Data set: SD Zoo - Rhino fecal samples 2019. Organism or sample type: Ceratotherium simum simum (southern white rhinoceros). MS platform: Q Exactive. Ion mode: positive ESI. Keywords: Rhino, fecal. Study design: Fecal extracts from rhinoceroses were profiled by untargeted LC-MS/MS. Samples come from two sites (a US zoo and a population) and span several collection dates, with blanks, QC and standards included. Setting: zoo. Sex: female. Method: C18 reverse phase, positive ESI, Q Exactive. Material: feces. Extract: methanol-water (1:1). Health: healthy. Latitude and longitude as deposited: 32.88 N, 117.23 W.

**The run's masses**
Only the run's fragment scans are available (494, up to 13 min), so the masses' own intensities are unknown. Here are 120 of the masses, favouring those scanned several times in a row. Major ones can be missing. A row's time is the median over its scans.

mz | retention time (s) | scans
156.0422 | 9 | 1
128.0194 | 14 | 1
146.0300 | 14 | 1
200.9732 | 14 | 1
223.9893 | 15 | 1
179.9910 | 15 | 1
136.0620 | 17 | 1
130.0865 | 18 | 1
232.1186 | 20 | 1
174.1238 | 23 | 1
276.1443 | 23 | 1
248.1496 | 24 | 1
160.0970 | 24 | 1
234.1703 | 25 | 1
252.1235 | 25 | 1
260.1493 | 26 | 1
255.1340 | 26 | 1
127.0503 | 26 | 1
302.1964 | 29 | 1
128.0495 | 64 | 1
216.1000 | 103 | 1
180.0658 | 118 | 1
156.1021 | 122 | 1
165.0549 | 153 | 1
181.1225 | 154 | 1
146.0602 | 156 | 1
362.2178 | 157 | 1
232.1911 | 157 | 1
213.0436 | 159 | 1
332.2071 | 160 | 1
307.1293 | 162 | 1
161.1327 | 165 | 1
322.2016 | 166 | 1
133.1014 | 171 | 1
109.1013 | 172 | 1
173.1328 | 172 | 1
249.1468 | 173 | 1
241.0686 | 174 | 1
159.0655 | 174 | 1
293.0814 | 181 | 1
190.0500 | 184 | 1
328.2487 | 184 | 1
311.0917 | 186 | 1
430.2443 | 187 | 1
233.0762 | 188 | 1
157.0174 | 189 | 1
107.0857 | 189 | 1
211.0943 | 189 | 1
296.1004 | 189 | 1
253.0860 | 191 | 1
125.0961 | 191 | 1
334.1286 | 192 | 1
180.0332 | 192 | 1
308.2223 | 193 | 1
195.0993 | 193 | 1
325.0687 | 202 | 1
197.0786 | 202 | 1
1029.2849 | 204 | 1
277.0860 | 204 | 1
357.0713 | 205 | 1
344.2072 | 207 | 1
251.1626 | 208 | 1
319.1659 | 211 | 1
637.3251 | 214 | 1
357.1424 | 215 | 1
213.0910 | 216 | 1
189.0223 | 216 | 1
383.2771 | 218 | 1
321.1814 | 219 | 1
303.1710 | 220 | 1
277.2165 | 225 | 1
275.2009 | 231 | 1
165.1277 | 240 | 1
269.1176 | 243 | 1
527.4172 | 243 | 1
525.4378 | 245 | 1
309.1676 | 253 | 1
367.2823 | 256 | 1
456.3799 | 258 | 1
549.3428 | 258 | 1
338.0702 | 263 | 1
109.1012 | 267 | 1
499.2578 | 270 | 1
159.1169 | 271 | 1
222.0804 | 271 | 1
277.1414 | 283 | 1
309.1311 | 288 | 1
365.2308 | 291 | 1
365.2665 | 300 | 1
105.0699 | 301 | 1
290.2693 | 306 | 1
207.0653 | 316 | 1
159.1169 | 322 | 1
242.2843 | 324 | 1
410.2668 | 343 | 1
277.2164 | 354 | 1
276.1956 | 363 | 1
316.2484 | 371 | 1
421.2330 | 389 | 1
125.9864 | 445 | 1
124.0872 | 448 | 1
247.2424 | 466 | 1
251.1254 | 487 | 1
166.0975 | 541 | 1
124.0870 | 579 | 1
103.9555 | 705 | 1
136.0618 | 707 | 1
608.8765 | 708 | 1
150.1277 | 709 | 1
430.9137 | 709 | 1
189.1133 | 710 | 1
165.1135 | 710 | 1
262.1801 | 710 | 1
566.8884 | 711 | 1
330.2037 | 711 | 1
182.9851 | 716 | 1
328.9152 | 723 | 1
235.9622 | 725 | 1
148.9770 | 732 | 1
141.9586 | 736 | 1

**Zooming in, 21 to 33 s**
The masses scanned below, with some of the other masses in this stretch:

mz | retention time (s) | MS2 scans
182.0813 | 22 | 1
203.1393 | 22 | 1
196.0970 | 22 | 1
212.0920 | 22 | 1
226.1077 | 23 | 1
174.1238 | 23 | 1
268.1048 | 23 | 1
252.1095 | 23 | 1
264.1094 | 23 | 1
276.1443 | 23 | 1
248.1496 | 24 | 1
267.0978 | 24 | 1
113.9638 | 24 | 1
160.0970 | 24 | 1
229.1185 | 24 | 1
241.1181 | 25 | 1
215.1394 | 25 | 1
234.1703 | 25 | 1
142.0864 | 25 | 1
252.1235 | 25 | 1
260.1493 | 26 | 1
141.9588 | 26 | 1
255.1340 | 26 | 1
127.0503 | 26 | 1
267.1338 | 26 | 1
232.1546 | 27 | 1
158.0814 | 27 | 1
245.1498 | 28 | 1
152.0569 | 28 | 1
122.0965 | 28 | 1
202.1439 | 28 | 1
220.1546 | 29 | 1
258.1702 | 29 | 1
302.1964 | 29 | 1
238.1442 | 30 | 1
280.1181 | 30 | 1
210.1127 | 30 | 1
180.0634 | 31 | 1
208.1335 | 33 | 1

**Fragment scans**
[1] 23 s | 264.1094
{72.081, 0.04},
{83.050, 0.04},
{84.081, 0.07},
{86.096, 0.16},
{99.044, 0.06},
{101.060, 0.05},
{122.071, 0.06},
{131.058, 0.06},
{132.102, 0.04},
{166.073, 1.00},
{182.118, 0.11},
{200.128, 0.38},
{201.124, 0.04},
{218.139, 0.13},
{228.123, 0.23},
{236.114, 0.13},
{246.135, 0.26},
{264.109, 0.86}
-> The ion is C11H14N5O3+. A better scan would help confirm this.

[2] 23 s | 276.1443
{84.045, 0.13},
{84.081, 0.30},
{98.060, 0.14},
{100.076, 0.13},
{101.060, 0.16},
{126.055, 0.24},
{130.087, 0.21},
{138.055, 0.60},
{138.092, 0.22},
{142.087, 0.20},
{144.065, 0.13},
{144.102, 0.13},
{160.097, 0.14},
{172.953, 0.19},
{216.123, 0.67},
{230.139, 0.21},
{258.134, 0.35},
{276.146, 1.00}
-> The ion is C12H22NO6+.
Assigned peaks: 276.146 precursor; 258.134 C12H20NO5+ (loss of H2O); 230.139 C11H20NO4+ (loss of CH2O2); 216.123 C10H18NO4+ (loss of C2H4O2); 160.097 C7H14NO3+; 144.102 C7H14NO2+; 144.065 C6H10NO3+; 142.087 C7H12NO2+; 138.092 C8H12NO+; 138.055 C7H8NO2+; 130.087 C6H12NO2+; 126.055 C6H8NO2+; 101.060 C5H9O2+; 100.076 C5H10NO+; 98.060 C5H8NO+; 84.081 C5H10N+; 84.045 C4H6NO+

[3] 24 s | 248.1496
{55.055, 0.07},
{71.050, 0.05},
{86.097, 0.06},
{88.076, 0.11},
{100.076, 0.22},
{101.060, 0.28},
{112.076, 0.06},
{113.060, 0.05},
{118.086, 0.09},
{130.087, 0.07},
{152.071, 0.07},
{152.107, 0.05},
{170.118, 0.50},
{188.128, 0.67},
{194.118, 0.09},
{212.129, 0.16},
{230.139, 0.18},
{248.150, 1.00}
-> Likely formula C11H21NO5 ([M+H]+, ion C11H22NO5+).
Assigned peaks: 248.150 precursor; 230.139 C11H20NO4+ (loss of H2O); 212.129 C11H18NO3+ (loss of 2 H2O); 194.118 C11H16NO2+ (loss of 3 H2O); 188.128 C9H18NO3+ (loss of C2H4O2); 170.118 C9H16NO2+ (loss of C2H6O3); 152.107 C9H14NO+; 152.071 C8H10NO2+; 130.087 C6H12NO2+; 118.086 C5H12NO2+; 113.060 C6H9O2+; 112.076 C6H10NO+; 101.060 C5H9O2+; 100.076 C5H10NO+; 88.076 C4H10NO+; 86.097 C5H12N+; 71.050 C4H7O+; 55.055 C4H7+

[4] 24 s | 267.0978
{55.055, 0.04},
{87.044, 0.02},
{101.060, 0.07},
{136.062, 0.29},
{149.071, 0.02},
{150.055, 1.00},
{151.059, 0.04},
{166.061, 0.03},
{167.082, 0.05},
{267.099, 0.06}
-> Tentative formulas, best first: C12H15N2O5+ 0.76. The first would be C12H14N2O5 as [M+H]+. Under C12H15N2O5+: peaks explained: 167.082 C8H11N2O2+, 150.055 C8H8NO2+, 101.060 C5H9O2+, 55.055 C4H7+.

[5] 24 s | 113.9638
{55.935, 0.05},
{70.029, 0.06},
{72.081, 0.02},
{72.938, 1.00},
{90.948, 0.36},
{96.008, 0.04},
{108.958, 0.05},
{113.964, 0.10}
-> Reads as iron adduct ion (FeC2H4NO+).

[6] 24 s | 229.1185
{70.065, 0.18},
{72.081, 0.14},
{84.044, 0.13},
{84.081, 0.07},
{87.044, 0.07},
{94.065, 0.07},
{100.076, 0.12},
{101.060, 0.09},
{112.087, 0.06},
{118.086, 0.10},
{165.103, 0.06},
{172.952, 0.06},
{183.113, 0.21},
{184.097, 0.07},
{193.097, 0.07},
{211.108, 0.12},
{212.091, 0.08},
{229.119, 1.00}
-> Likely formula C10H16N2O4 ([M+H]+, ion C10H17N2O4+).
Assigned peaks: 229.119 precursor; 212.091 C10H14NO4+ (loss of NH3); 211.108 C10H15N2O3+ (loss of H2O); 193.097 C10H13N2O2+ (loss of 2 H2O); 184.097 C9H14NO3+ (loss of CH3NO); 183.113 C9H15N2O2+ (loss of CH2O2); 165.103 C9H13N2O+ (loss of CH2O2 + H2O); 118.086 C5H12NO2+; 101.060 C5H9O2+; 100.076 C5H10NO+; 94.065 C6H8N+; 87.044 C4H7O2+; 84.081 C5H10N+; 84.044 C4H6NO+; 72.081 C4H10N+; 70.065 C4H8N+

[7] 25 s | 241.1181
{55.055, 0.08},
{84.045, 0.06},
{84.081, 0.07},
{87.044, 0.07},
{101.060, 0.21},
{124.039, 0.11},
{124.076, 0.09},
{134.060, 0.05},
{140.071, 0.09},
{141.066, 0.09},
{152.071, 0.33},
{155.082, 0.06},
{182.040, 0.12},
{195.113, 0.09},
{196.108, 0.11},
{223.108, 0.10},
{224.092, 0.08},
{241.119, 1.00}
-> The ion is C11H17N2O4+.
Assigned peaks: 241.119 precursor; 224.092 C11H14NO4+ (loss of NH3); 223.108 C11H15N2O3+ (loss of H2O); 195.113 C10H15N2O2+ (loss of CH2O2); 155.082 C7H11N2O2+ (loss of C4H6O2); 152.071 C8H10NO2+ (loss of C3H7NO2); 141.066 C6H9N2O2+; 140.071 C7H10NO2+; 134.060 C8H8NO+; 124.076 C7H10NO+; 124.039 C6H6NO2+; 101.060 C5H9O2+; 87.044 C4H7O2+; 84.081 C5H10N+; 84.045 C4H6NO+; 55.055 C4H7+

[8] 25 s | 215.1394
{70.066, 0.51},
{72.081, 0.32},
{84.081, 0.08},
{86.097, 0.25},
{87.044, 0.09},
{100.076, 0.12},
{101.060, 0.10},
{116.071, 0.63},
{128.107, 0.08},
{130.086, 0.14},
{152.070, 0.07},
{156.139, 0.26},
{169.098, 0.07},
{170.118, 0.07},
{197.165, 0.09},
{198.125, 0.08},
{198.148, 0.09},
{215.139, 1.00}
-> Likely formula C10H18N2O3 ([M+H]+, ion C10H19N2O3+). Class: Carboxylic acids and derivatives.
Assigned peaks: 215.139 precursor; 170.118 C9H16NO2+ (loss of CH3NO); 169.098 C8H13N2O2+ (loss of C2H6O); 156.139 C9H18NO+ (loss of CHNO2); 152.070 C8H10NO2+; 130.086 C6H12NO2+ (loss of C4H7NO); 128.107 C7H14NO+ (loss of C3H5NO2); 116.071 C5H10NO2+ (loss of C5H9NO); 101.060 C5H9O2+; 100.076 C5H10NO+; 87.044 C4H7O2+; 86.097 C5H12N+; 84.081 C5H10N+; 72.081 C4H10N+; 70.066 C4H8N+

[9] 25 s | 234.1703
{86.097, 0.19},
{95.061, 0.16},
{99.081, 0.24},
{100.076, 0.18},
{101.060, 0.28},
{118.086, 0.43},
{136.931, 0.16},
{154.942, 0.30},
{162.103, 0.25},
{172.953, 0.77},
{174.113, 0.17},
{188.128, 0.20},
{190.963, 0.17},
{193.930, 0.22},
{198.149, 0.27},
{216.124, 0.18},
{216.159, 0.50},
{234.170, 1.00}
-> Likely formula C11H23NO4 ([M+H]+, ion C11H24NO4+).
Assigned peaks: 234.170 precursor; 216.159 C11H22NO3+ (loss of H2O); 198.149 C11H20NO2+ (loss of 2 H2O); 188.128 C9H18NO3+ (loss of C2H6O); 174.113 C8H16NO3+ (loss of C3H8O); 118.086 C5H12NO2+; 101.060 C5H9O2+; 100.076 C5H10NO+; 99.081 C6H11O+; 86.097 C5H12N+

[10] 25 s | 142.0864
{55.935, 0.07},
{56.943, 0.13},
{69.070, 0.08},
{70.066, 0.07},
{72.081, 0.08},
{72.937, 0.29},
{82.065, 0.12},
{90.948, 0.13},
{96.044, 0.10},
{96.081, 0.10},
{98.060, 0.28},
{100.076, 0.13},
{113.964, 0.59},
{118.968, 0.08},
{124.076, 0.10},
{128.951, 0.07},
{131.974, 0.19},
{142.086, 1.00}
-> The ion is C7H12NO2+.

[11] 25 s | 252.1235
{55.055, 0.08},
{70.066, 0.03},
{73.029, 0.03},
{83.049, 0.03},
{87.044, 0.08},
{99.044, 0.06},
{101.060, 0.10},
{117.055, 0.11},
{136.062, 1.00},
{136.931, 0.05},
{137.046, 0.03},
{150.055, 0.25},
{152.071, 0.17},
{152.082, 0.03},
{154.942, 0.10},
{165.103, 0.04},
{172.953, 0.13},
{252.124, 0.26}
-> Best ion formula, uncertain: C13H18NO4+. A better scan would help confirm this. Much of the strong signal is not assigned to this ion.

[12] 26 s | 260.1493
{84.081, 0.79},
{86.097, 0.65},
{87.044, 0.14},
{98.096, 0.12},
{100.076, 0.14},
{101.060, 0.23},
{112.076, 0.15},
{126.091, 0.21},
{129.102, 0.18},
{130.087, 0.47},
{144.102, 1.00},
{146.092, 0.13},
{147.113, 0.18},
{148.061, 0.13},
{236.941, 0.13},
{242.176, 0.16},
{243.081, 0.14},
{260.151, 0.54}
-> Likely formula C12H21NO5 ([M+H]+, ion C12H22NO5+).
Assigned peaks: 260.151 precursor; 148.061 C5H10NO4+; 144.102 C7H14NO2+; 130.087 C6H12NO2+; 126.091 C7H12NO+; 112.076 C6H10NO+; 101.060 C5H9O2+; 100.076 C5H10NO+; 98.096 C6H12N+; 87.044 C4H7O2+; 86.097 C5H12N+; 84.081 C5H10N+

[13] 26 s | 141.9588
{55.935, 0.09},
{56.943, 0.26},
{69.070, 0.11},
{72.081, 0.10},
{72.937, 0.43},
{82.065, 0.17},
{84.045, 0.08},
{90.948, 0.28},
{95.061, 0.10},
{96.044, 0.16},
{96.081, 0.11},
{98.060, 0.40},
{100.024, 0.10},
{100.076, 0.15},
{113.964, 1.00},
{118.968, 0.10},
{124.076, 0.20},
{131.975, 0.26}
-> Reads as iron adduct ion (FeC3H4NO2+). A better scan would help confirm this.

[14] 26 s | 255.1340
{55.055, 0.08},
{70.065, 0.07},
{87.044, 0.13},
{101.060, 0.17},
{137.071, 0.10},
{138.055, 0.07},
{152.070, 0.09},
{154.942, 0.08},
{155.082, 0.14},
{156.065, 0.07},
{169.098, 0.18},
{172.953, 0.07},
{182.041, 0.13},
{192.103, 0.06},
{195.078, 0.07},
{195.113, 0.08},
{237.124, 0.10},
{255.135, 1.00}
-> Best ion formula, uncertain: C12H19N2O4+.
Assigned peaks: 255.135 precursor; 237.124 C12H17N2O3+ (loss of H2O); 195.113 C10H15N2O2+ (loss of C2H4O2); 192.103 C11H14NO2+ (loss of CH5NO2); 169.098 C8H13N2O2+ (loss of C4H6O2); 155.082 C7H11N2O2+; 152.070 C8H10NO2+; 138.055 C7H8NO2+; 137.071 C7H9N2O+; 101.060 C5H9O2+; 87.044 C4H7O2+; 70.065 C4H8N+; 55.055 C4H7+

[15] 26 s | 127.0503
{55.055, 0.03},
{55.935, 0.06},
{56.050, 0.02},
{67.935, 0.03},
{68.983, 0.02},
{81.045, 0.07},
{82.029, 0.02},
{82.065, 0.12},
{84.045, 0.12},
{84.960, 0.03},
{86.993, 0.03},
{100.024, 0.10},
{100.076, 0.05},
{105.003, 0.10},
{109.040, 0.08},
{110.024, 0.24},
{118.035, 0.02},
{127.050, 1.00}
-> Likely Thymine, Cc1cnc(O)nc1O (C5H6N2O2, [M+H]+).

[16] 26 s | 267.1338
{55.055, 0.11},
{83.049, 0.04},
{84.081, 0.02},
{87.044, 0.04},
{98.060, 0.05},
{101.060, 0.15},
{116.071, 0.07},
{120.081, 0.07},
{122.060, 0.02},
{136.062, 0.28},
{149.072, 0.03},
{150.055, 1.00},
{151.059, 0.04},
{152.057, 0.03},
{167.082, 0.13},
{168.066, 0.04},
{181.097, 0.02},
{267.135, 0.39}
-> Best ion formula, uncertain: C13H19N2O4+. Another ion of the same compound would help confirm this.
Assigned peaks: 267.135 precursor; 168.066 C8H10NO3+ (loss of C5H9NO); 167.082 C8H11N2O2+; 150.055 C8H8NO2+; 120.081 C8H10N+; 116.071 C5H10NO2+; 101.060 C5H9O2+; 98.060 C5H8NO+; 87.044 C4H7O2+; 83.049 C5H7O+; 55.055 C4H7+

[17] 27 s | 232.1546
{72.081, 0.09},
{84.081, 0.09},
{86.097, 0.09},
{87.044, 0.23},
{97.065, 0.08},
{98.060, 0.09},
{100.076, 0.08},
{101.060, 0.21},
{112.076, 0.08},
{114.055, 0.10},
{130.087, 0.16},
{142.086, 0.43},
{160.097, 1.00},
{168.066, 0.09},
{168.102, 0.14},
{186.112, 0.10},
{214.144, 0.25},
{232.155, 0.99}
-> The ion is C11H22NO4+.
Assigned peaks: 232.155 precursor; 214.144 C11H20NO3+ (loss of H2O); 186.112 C9H16NO3+ (loss of C2H6O); 168.102 C9H14NO2+; 160.097 C7H14NO3+ (loss of C4H8O); 142.086 C7H12NO2+ (loss of C4H10O2); 130.087 C6H12NO2+; 114.055 C5H8NO2+; 112.076 C6H10NO+; 101.060 C5H9O2+; 100.076 C5H10NO+; 98.060 C5H8NO+; 97.065 C6H9O+; 87.044 C4H7O2+; 86.097 C5H12N+; 84.081 C5H10N+; 72.081 C4H10N+

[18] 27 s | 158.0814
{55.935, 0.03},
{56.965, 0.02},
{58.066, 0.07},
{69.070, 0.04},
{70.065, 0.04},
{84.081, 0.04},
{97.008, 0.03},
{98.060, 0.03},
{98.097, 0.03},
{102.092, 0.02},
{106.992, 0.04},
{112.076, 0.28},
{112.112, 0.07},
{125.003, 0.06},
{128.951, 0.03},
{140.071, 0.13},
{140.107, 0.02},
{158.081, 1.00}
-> Likely formula C7H11NO3 ([M+H]+, ion C7H12NO3+).
Assigned peaks: 158.081 precursor; 140.071 C7H10NO2+ (loss of H2O); 112.076 C6H10NO+ (loss of CH2O2); 102.092 C5H12NO+ (loss of C2O2); 98.060 C5H8NO+ (loss of C2H4O2); 84.081 C5H10N+ (loss of C2H2O3); 70.065 C4H8N+ (loss of C3H4O3); 69.070 C5H9+ (loss of C2H3NO3); 58.066 C3H8N+

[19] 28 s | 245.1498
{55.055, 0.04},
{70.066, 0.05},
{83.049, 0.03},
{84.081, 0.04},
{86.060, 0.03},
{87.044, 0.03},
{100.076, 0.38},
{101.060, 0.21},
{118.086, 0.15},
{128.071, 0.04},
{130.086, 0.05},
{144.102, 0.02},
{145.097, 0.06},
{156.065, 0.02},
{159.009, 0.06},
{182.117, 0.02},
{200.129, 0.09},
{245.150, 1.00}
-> The ion is C11H21N2O4+.
Assigned peaks: 245.150 precursor; 200.129 C10H18NO3+ (loss of CH3NO); 182.117 C10H16NO2+ (loss of CH5NO2); 156.065 C7H10NO3+ (loss of C4H11NO); 145.097 C6H13N2O2+; 144.102 C7H14NO2+; 130.086 C6H12NO2+; 128.071 C6H10NO2+; 118.086 C5H12NO2+; 101.060 C5H9O2+; 100.076 C5H10NO+; 87.044 C4H7O2+; 86.060 C4H8NO+; 84.081 C5H10N+; 83.049 C5H7O+; 70.066 C4H8N+; 55.055 C4H7+

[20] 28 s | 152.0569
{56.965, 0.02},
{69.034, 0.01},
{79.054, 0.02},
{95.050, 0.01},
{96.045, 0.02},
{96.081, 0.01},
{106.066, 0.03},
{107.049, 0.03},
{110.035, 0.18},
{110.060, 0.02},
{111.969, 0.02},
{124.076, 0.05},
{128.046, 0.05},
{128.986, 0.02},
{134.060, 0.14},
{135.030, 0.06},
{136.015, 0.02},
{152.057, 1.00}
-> The ion is C5H6N5O+.

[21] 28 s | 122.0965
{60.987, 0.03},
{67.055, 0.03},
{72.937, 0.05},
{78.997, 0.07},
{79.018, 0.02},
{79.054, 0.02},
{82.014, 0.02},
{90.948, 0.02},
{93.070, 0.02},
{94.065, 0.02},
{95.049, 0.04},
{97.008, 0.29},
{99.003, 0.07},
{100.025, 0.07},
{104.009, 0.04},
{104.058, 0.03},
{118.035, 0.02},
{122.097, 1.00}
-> The ion is C8H12N+. A better scan would help confirm this.

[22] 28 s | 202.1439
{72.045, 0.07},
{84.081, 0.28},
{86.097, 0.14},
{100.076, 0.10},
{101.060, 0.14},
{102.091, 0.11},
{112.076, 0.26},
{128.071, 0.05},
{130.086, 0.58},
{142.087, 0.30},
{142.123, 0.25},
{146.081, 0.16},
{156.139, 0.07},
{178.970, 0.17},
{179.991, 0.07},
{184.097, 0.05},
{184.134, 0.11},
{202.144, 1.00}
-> The ion is C10H20NO3+.
Assigned peaks: 202.144 precursor; 184.134 C10H18NO2+ (loss of H2O); 156.139 C9H18NO+ (loss of CH2O2); 146.081 C6H12NO3+ (loss of C4H8); 142.123 C8H16NO+ (loss of C2H4O2); 142.087 C7H12NO2+ (loss of C3H8O); 130.086 C6H12NO2+ (loss of C4H8O); 128.071 C6H10NO2+ (loss of C4H10O); 112.076 C6H10NO+ (loss of C4H10O2); 102.091 C5H12NO+; 101.060 C5H9O2+; 100.076 C5H10NO+; 86.097 C5H12N+; 84.081 C5H10N+; 72.045 C3H6NO+

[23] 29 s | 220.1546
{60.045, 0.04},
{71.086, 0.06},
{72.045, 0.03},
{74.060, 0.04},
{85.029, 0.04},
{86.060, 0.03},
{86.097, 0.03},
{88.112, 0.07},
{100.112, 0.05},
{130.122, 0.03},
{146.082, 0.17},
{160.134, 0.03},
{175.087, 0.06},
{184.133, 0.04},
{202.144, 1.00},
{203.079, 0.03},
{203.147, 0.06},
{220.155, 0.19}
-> Likely formula C10H21NO4 ([M+H]+, ion C10H22NO4+).
Assigned peaks: 220.155 precursor; 202.144 C10H20NO3+ (loss of H2O); 146.082 C6H12NO3+ (loss of C4H10O); 100.112 C6H14N+; 88.112 C5H14N+; 71.086 C5H11+

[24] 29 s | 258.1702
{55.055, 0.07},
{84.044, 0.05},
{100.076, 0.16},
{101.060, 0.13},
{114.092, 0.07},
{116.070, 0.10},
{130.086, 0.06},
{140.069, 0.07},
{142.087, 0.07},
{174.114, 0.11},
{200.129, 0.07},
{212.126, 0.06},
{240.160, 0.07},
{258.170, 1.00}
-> The ion is C13H24NO4+.
Ranked candidates for C13H23NO4 [M+H]+: CCC=CCCCNC(CCCC(=O)O)C(=O)O: 0.08; CCCCCC=CCNC(CCC(=O)O)C(=O)O: 0.06; other: 0.86
Assigned peaks: 258.170 precursor; 240.160 C13H22NO3+ (loss of H2O); 200.129 C10H18NO3+ (loss of C3H6O); 174.114 C8H16NO3+ (loss of C5H8O); 142.087 C7H12NO2+; 130.086 C6H12NO2+; 116.070 C5H10NO2+; 114.092 C6H12NO+; 101.060 C5H9O2+; 100.076 C5H10NO+; 84.044 C4H6NO+; 55.055 C4H7+

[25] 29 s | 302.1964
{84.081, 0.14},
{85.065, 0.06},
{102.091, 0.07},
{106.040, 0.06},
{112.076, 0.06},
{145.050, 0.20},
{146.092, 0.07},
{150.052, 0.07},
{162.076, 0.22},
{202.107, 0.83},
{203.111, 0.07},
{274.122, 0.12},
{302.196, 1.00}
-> Likely CC1(C)CC(O)CC(C)(C)N1CCOC(=O)CCC(=O)O (C15H27NO5, [M+H]+).
Ranked candidates for C15H27NO5 [M+H]+: CC1(C)CC(O)CC(C)(C)N1CCOC(=O)CCC(=O)O: 0.71; other: 0.29
Assigned peaks: 302.196 precursor; 202.107 C9H16NO4+; 162.076 C6H12NO4+; 145.050 C6H9O4+; 112.076 C6H10NO+; 102.091 C5H12NO+; 85.065 C5H9O+; 84.081 C5H10N+ tetrahydropyridinium (piperidine type)

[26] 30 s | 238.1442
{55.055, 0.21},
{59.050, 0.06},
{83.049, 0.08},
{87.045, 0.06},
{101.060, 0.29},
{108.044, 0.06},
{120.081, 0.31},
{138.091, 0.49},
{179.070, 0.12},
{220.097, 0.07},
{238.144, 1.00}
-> Likely formula C13H19NO3 ([M+H]+, ion C13H20NO3+).
Ranked candidates for C13H19NO3 [M+H]+: 7-Angelylretronecine, CC=C(C)C(=O)OC1CCN2CC=C(CO)C12: 0.38; CC=C(C)C(=O)OCC1=CCN2CCC(O)C12: 0.07; CC=C(C)C(=O)OCC1=CCN2CC(O)CC12: 0.06; CC=C(C)C(=O)OC1CC2C(CO)=CCN2C1: 0.05; other: 0.44
Assigned peaks: 238.144 precursor; 179.070 C10H11O3+ (loss of C3H9N); 138.091 C8H12NO+; 120.081 C8H10N+; 108.044 C6H6NO+; 101.060 C5H9O2+; 87.045 C4H7O2+; 83.049 C5H7O+; 59.050 C3H7O+; 55.055 C4H7+

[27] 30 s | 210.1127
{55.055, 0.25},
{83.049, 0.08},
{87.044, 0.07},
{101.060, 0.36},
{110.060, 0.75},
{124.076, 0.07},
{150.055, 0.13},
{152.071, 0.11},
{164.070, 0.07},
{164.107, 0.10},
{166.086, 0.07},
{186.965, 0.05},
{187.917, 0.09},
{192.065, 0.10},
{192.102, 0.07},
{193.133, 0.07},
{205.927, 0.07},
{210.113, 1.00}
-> Likely formula C11H15NO3 ([M+H]+, ion C11H16NO3+).
Assigned peaks: 210.113 precursor; 192.102 C11H14NO2+ (loss of H2O); 166.086 C9H12NO2+ (loss of C2H4O); 164.107 C10H14NO+ (loss of CH2O2); 164.070 C9H10NO2+ (loss of C2H6O); 152.071 C8H10NO2+ (loss of C3H6O); 150.055 C8H8NO2+ (loss of C3H8O); 124.076 C7H10NO+ (loss of C4H6O2); 110.060 C6H8NO+; 101.060 C5H9O2+; 87.044 C4H7O2+; 83.049 C5H7O+; 55.055 C4H7+

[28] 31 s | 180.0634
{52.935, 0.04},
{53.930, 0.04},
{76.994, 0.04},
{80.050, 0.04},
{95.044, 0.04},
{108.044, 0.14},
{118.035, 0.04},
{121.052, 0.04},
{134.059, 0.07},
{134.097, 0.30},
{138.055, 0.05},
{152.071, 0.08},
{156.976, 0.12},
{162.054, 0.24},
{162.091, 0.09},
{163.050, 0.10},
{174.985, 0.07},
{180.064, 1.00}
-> Appears at about the same time as scan 18, and the two masses fit one molecule, C7H11NO3, as [M+H]+ there and [M+Na]+ here. That would make the ion C7H11NNaO3+.

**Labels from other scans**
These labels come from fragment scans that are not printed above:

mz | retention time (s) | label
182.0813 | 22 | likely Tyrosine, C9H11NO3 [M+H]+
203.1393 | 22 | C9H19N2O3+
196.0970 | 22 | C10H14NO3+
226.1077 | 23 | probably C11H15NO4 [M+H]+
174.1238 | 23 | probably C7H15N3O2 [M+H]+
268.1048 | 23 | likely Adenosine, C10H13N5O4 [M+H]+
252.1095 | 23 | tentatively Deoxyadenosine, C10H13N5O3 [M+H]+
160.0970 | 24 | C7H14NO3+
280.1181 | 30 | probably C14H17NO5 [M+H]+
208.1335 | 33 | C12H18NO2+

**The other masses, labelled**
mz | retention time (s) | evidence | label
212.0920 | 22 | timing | probably [M+H-NH3]+ of the molecule that gives 229.1185 (C10H16N2O4)
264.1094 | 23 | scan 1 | probably C11H14N5O3+
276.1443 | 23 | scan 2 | C12H22NO6+
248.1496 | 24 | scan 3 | probably C11H21NO5 [M+H]+
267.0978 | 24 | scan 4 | no label
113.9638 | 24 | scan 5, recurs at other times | probably an iron adduct ion (perhaps background, or a peak's tail)
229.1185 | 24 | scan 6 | probably C10H16N2O4 [M+H]+
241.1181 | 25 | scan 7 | C11H17N2O4+
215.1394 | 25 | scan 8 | probably C10H18N2O3 [M+H]+
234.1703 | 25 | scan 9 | probably C11H23NO4 [M+H]+
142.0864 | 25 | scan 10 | probably C7H12NO2+
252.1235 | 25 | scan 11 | tentatively C13H18NO4+ (the spectrum may be mixed)
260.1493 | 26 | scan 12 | probably C12H21NO5 [M+H]+
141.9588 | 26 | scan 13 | probably an iron adduct ion
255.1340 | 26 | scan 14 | tentatively C12H19N2O4+
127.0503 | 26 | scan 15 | likely Thymine, C5H6N2O2 [M+H]+
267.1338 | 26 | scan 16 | tentatively C13H19N2O4+
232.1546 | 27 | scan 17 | C11H22NO4+
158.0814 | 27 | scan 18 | probably C7H11NO3 [M+H]+
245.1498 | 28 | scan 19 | C11H21N2O4+
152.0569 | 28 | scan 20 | probably C5H6N5O+
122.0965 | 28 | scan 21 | probably C8H12N+
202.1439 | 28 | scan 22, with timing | probably [M+H-H2O]+ of the molecule that gives 220.1546 (C10H21NO4)
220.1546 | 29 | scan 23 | probably C10H21NO4 [M+H]+
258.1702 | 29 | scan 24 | C13H24NO4+
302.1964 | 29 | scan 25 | likely CC1(C)CC(O)CC(C)(C)N1CCOC(=O)CCC(=O)O, C15H27NO5 [M+H]+, usually a lab contaminant
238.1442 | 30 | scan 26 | probably C13H19NO3 [M+H]+
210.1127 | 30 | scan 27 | probably C11H15NO3 [M+H]+
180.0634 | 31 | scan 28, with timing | probably [M+Na]+ of the molecule that gives 158.0814 (C7H11NO3)

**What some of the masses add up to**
- At 24 s, 2 masses probably come from one molecule, C10H16N2O4: 229.1185 [M+H]+ and 212.0920 [M+H-NH3]+.
- At 27 s, 2 masses probably come from one molecule, C7H11NO3: 158.0814 [M+H]+ and 180.0634 [M+Na]+.
- At 29 s, 2 masses probably come from one molecule, C10H21NO4: 220.1546 [M+H]+ and 202.1439 [M+H-H2O]+.